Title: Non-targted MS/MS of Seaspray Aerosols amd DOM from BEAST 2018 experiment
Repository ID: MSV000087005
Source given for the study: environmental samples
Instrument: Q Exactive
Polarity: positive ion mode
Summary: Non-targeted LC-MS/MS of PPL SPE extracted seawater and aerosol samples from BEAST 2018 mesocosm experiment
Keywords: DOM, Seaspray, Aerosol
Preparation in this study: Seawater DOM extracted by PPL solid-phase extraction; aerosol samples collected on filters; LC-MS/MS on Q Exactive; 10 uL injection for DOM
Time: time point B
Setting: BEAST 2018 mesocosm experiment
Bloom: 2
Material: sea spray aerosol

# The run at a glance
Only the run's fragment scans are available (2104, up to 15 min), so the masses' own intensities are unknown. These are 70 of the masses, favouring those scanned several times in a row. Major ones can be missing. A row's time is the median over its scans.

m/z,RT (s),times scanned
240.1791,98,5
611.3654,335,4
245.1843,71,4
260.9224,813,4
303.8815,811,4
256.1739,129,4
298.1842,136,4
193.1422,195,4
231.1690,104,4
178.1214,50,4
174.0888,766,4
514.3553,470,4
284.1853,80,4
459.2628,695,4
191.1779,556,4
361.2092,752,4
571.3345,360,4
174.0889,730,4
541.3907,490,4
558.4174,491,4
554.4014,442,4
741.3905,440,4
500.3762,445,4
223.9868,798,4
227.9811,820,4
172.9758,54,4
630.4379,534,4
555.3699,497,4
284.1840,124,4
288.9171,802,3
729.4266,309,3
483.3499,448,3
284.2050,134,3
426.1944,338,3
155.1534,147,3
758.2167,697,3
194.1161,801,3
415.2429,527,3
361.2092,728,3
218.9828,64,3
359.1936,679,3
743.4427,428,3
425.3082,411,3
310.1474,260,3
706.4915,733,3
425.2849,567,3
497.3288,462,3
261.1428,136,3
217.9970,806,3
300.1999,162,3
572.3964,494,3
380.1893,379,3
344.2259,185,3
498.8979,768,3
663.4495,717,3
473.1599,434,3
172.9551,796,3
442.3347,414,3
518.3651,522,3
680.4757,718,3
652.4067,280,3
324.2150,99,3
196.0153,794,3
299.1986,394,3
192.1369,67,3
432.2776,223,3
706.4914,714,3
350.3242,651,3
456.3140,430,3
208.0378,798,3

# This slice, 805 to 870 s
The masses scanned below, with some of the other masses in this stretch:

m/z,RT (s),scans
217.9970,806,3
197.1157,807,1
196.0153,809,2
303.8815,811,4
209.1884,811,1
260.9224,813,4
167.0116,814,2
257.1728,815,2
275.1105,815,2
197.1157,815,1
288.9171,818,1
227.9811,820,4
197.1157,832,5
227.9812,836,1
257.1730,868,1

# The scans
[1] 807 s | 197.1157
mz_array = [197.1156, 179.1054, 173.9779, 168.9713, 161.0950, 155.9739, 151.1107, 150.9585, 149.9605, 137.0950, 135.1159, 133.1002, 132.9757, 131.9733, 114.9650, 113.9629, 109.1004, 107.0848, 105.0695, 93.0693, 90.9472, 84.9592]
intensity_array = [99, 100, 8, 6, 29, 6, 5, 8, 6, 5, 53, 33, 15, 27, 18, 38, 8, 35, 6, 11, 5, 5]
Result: [M+H]+ of C11H16O3; probably Loliolide, CC1(C)CC(O)CC2(C)OC(=O)C=C12 or a near isomer.
Peak assignments:
93.0693 C7H9+
105.0695 C8H9+ loss of C3H8O3
107.0848 C8H11+ loss of C3H6O3
109.1004 C8H13+ loss of C3H4O3
133.1002 C10H13+ loss of CH2O2 + H2O
135.1159 C10H15+ loss of CH2O3
137.0950 C9H13O+ loss of C2H4O2
151.1107 C10H15O+ loss of CH2O2
161.0950 C11H13O+ loss of 2 H2O
179.1054 C11H15O2+ loss of H2O
197.1156 C11H17O3+ (precursor)
Ranked candidates for C11H16O3 [M+H]+:
Loliolide, CC1(C)CC(O)CC2(C)OC(=O)C=C12: 0.43
not listed: 0.57

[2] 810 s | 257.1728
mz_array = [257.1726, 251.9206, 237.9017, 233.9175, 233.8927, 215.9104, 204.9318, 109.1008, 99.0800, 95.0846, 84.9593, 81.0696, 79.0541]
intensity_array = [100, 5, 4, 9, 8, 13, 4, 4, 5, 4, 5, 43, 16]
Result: Small ions: 109.1008 C8H13+, 99.0800 C6H11O+, 95.0846 C7H11+, 81.0696 C6H9+, 79.0541 C6H7+.

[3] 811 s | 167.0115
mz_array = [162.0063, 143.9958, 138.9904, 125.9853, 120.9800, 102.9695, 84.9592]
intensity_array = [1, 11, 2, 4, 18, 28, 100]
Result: Reads as inorganic or metal-containing ion.

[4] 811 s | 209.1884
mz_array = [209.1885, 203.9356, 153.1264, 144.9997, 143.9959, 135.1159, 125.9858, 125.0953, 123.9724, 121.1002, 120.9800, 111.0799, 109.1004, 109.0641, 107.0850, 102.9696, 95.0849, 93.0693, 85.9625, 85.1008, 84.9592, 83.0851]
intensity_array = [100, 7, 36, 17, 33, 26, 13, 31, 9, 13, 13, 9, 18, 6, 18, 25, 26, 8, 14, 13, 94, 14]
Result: Composition C14H25O+; not identified further.

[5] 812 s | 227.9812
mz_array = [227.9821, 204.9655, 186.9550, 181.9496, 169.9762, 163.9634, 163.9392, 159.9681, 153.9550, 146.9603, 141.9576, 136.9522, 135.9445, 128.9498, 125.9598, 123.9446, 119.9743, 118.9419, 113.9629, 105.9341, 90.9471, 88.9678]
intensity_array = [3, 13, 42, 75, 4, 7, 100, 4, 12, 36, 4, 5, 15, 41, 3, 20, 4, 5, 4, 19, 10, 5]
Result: Reads as inorganic or metal-containing ion.

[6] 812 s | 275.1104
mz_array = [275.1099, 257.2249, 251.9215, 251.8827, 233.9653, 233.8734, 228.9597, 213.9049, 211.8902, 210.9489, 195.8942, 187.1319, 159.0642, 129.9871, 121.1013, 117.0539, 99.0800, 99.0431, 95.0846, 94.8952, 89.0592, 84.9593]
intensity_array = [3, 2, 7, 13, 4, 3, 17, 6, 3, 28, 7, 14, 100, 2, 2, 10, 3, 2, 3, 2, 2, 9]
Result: Ion formula probably C12H19O7+.
Peak assignments:
117.0539 C5H9O3+
159.0642 C7H11O4+
187.1319 C10H19O3+ loss of C2O4
275.1099 C12H19O7+ (precursor)
Ranked candidates for C12H18O7 [M+H]+:
2,3-diacetyloxypropyl 4-oxopentanoate, CC(=O)CCC(=O)OCC(COC(C)=O)OC(C)=O: 0.19
CC(=O)CCC(=O)OC(COC(C)=O)COC(C)=O (in silico): 0.07
not listed: 0.74

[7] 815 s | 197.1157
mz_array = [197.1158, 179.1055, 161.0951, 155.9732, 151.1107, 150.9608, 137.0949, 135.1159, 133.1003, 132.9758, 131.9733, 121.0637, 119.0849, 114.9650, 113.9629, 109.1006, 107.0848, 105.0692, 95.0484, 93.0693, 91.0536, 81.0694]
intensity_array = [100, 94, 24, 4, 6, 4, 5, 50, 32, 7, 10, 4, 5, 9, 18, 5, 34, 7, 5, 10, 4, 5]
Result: Level 2: Loliolide | C11H16O3 | [M+H]+ | CC1(C)CC(O)CC2(C)OC(=O)C=C12 Stereochemistry is not determined.
Peak assignments:
81.0694 C6H9+
91.0536 C7H7+
93.0693 C7H9+
95.0484 C6H7O+
105.0692 C8H9+ loss of C3H8O3
107.0848 C8H11+ loss of C3H6O3
109.1006 C8H13+ loss of C3H4O3
119.0849 C9H11+ loss of C2H6O3
121.0637 C8H9O+ loss of C3H8O2
133.1003 C10H13+ loss of CH2O2 + H2O
135.1159 C10H15+ loss of CH2O3
137.0949 C9H13O+ loss of C2H4O2
151.1107 C10H15O+ loss of CH2O2
161.0951 C11H13O+ loss of 2 H2O
179.1055 C11H15O2+ loss of H2O
197.1158 C11H17O3+ (precursor)

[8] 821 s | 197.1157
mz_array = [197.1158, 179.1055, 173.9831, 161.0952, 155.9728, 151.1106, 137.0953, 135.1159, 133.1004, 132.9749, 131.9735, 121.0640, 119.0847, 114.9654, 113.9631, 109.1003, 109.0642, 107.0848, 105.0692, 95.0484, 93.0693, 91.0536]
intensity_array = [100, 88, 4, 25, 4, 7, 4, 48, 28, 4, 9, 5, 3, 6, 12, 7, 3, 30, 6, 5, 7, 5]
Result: [M+H]+ of Loliolide (C11H16O3); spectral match. CC1(C)CC(O)CC2(C)OC(=O)C=C12.
Peak assignments:
91.0536 C7H7+
93.0693 C7H9+
95.0484 C6H7O+
105.0692 C8H9+ loss of C3H8O3
107.0848 C8H11+ loss of C3H6O3
109.0642 C7H9O+ loss of C4H8O2
109.1003 C8H13+ loss of C3H4O3
119.0847 C9H11+ loss of C2H6O3
121.0640 C8H9O+ loss of C3H8O2
133.1004 C10H13+ loss of CH2O2 + H2O
135.1159 C10H15+ loss of CH2O3
137.0953 C9H13O+ loss of C2H4O2
151.1106 C10H15O+ loss of CH2O2
161.0952 C11H13O+ loss of 2 H2O
179.1055 C11H15O2+ loss of H2O
197.1158 C11H17O3+ (precursor)

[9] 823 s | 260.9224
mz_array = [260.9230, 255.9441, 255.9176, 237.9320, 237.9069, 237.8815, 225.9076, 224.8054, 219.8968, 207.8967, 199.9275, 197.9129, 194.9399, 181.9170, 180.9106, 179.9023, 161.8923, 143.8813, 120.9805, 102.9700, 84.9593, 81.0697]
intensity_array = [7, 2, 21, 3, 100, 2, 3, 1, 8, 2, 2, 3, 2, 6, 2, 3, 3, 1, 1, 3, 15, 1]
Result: Reads as inorganic or metal-containing ion.

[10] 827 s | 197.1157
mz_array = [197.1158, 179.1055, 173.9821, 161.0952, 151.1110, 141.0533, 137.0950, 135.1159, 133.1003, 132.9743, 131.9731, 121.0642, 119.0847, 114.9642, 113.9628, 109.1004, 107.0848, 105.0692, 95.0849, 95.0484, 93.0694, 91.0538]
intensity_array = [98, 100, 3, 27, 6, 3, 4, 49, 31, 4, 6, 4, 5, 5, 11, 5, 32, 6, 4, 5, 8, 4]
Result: [M+H]+ of Loliolide (C11H16O3); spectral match. CC1(C)CC(O)CC2(C)OC(=O)C=C12 Isomers are not excluded.
Peak assignments:
91.0538 C7H7+
93.0694 C7H9+
95.0484 C6H7O+
95.0849 C7H11+
105.0692 C8H9+ loss of C3H8O3
107.0848 C8H11+ loss of C3H6O3
109.1004 C8H13+ loss of C3H4O3
119.0847 C9H11+ loss of C2H6O3
121.0642 C8H9O+ loss of C3H8O2
133.1003 C10H13+ loss of CH2O2 + H2O
135.1159 C10H15+ loss of CH2O3
137.0950 C9H13O+ loss of C2H4O2
151.1110 C10H15O+ loss of CH2O2
161.0952 C11H13O+ loss of 2 H2O
179.1055 C11H15O2+ loss of H2O
197.1158 C11H17O3+ (precursor)

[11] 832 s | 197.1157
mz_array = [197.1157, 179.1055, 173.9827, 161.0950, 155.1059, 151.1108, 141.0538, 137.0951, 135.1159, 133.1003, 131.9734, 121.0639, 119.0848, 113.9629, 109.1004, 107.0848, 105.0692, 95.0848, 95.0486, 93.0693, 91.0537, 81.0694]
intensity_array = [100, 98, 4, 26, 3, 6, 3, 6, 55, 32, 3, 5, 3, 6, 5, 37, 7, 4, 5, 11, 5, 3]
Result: Level 2: Loliolide | C11H16O3 | [M+H]+ | CC1(C)CC(O)CC2(C)OC(=O)C=C12.
Peak assignments:
81.0694 C6H9+
91.0537 C7H7+
93.0693 C7H9+
95.0486 C6H7O+
95.0848 C7H11+
105.0692 C8H9+ loss of C3H8O3
107.0848 C8H11+ loss of C3H6O3
109.1004 C8H13+ loss of C3H4O3
119.0848 C9H11+ loss of C2H6O3
121.0639 C8H9O+ loss of C3H8O2
133.1003 C10H13+ loss of CH2O2 + H2O
135.1159 C10H15+ loss of CH2O3
137.0951 C9H13O+ loss of C2H4O2
151.1108 C10H15O+ loss of CH2O2
161.0950 C11H13O+ loss of 2 H2O
179.1055 C11H15O2+ loss of H2O
197.1157 C11H17O3+ (precursor)

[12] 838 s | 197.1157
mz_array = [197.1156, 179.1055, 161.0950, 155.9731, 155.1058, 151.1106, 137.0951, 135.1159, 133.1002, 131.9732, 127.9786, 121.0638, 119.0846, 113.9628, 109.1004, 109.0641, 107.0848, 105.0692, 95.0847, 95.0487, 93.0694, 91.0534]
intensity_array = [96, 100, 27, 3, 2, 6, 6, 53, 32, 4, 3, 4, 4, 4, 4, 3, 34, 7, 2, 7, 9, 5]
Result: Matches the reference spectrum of Loliolide. Formula C11H16O3, ion [M+H]+, structure CC1(C)CC(O)CC2(C)OC(=O)C=C12. Isomers are not excluded.
Peak assignments:
91.0534 C7H7+
93.0694 C7H9+
95.0487 C6H7O+
95.0847 C7H11+
105.0692 C8H9+ loss of C3H8O3
107.0848 C8H11+ loss of C3H6O3
109.0641 C7H9O+ loss of C4H8O2
109.1004 C8H13+ loss of C3H4O3
119.0846 C9H11+ loss of C2H6O3
121.0638 C8H9O+ loss of C3H8O2
133.1002 C10H13+ loss of CH2O2 + H2O
135.1159 C10H15+ loss of CH2O3
137.0951 C9H13O+ loss of C2H4O2
151.1106 C10H15O+ loss of CH2O2
161.0950 C11H13O+ loss of 2 H2O
179.1055 C11H15O2+ loss of H2O
197.1156 C11H17O3+ (precursor)

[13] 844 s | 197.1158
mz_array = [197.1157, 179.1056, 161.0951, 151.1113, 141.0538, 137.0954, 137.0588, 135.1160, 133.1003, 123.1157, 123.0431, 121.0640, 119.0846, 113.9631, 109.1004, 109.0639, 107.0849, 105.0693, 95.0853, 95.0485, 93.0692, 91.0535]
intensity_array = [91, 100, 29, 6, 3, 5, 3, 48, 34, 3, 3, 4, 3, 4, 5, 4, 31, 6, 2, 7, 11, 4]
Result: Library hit: Loliolide; C11H16O3; [M+H]+; CC1(C)CC(O)CC2(C)OC(=O)C=C12. Stereochemistry is not determined.
Peak assignments:
91.0535 C7H7+
93.0692 C7H9+
95.0485 C6H7O+
95.0853 C7H11+
105.0693 C8H9+ loss of C3H8O3
107.0849 C8H11+ loss of C3H6O3
109.0639 C7H9O+ loss of C4H8O2
109.1004 C8H13+ loss of C3H4O3
119.0846 C9H11+ loss of C2H6O3
121.0640 C8H9O+ loss of C3H8O2
123.0431 C7H7O2+ loss of C4H10O
123.1157 C9H15+ loss of C2H2O3
133.1003 C10H13+ loss of CH2O2 + H2O
135.1160 C10H15+ loss of CH2O3
137.0588 C8H9O2+ loss of C3H8O
137.0954 C9H13O+ loss of C2H4O2
151.1113 C10H15O+ loss of CH2O2
161.0951 C11H13O+ loss of 2 H2O
179.1056 C11H15O2+ loss of H2O
197.1157 C11H17O3+ (precursor)

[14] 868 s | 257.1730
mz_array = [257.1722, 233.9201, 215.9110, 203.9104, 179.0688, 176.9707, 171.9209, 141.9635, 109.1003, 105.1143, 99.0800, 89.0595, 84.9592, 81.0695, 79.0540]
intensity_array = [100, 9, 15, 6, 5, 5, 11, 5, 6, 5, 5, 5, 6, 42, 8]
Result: Small ions: 109.1003 C8H13+, 99.0800 C6H11O+, 89.0595 C4H9O2+, 81.0695 C6H9+, 79.0540 C6H7+.

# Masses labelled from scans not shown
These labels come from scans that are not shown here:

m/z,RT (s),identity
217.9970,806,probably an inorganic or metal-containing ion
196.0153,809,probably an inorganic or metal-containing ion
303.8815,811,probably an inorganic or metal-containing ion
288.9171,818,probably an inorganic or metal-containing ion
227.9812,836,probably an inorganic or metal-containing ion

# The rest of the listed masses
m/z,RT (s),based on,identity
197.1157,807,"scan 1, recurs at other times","likely Loliolide or an isomer, C11H16O3 [M+H]+ (perhaps background, or a peak's tail)"
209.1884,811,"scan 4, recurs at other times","probably C14H25O+ (perhaps background, or a peak's tail)"
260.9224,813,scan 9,probably an inorganic or metal-containing ion
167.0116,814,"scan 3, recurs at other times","probably an inorganic or metal-containing ion (perhaps background, or a peak's tail)"
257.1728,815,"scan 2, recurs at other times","no label (perhaps background, or a peak's tail)"
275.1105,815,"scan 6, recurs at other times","tentatively C12H19O7+ (perhaps background, or a peak's tail)"
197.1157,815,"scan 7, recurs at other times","putatively Loliolide, C11H16O3 [M+H]+ (perhaps background, or a peak's tail)"
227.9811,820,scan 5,probably an inorganic or metal-containing ion
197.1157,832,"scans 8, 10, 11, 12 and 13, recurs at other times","putatively Loliolide, C11H16O3 [M+H]+ (perhaps background, or a peak's tail)"
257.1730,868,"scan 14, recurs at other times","no label (perhaps background, or a peak's tail)"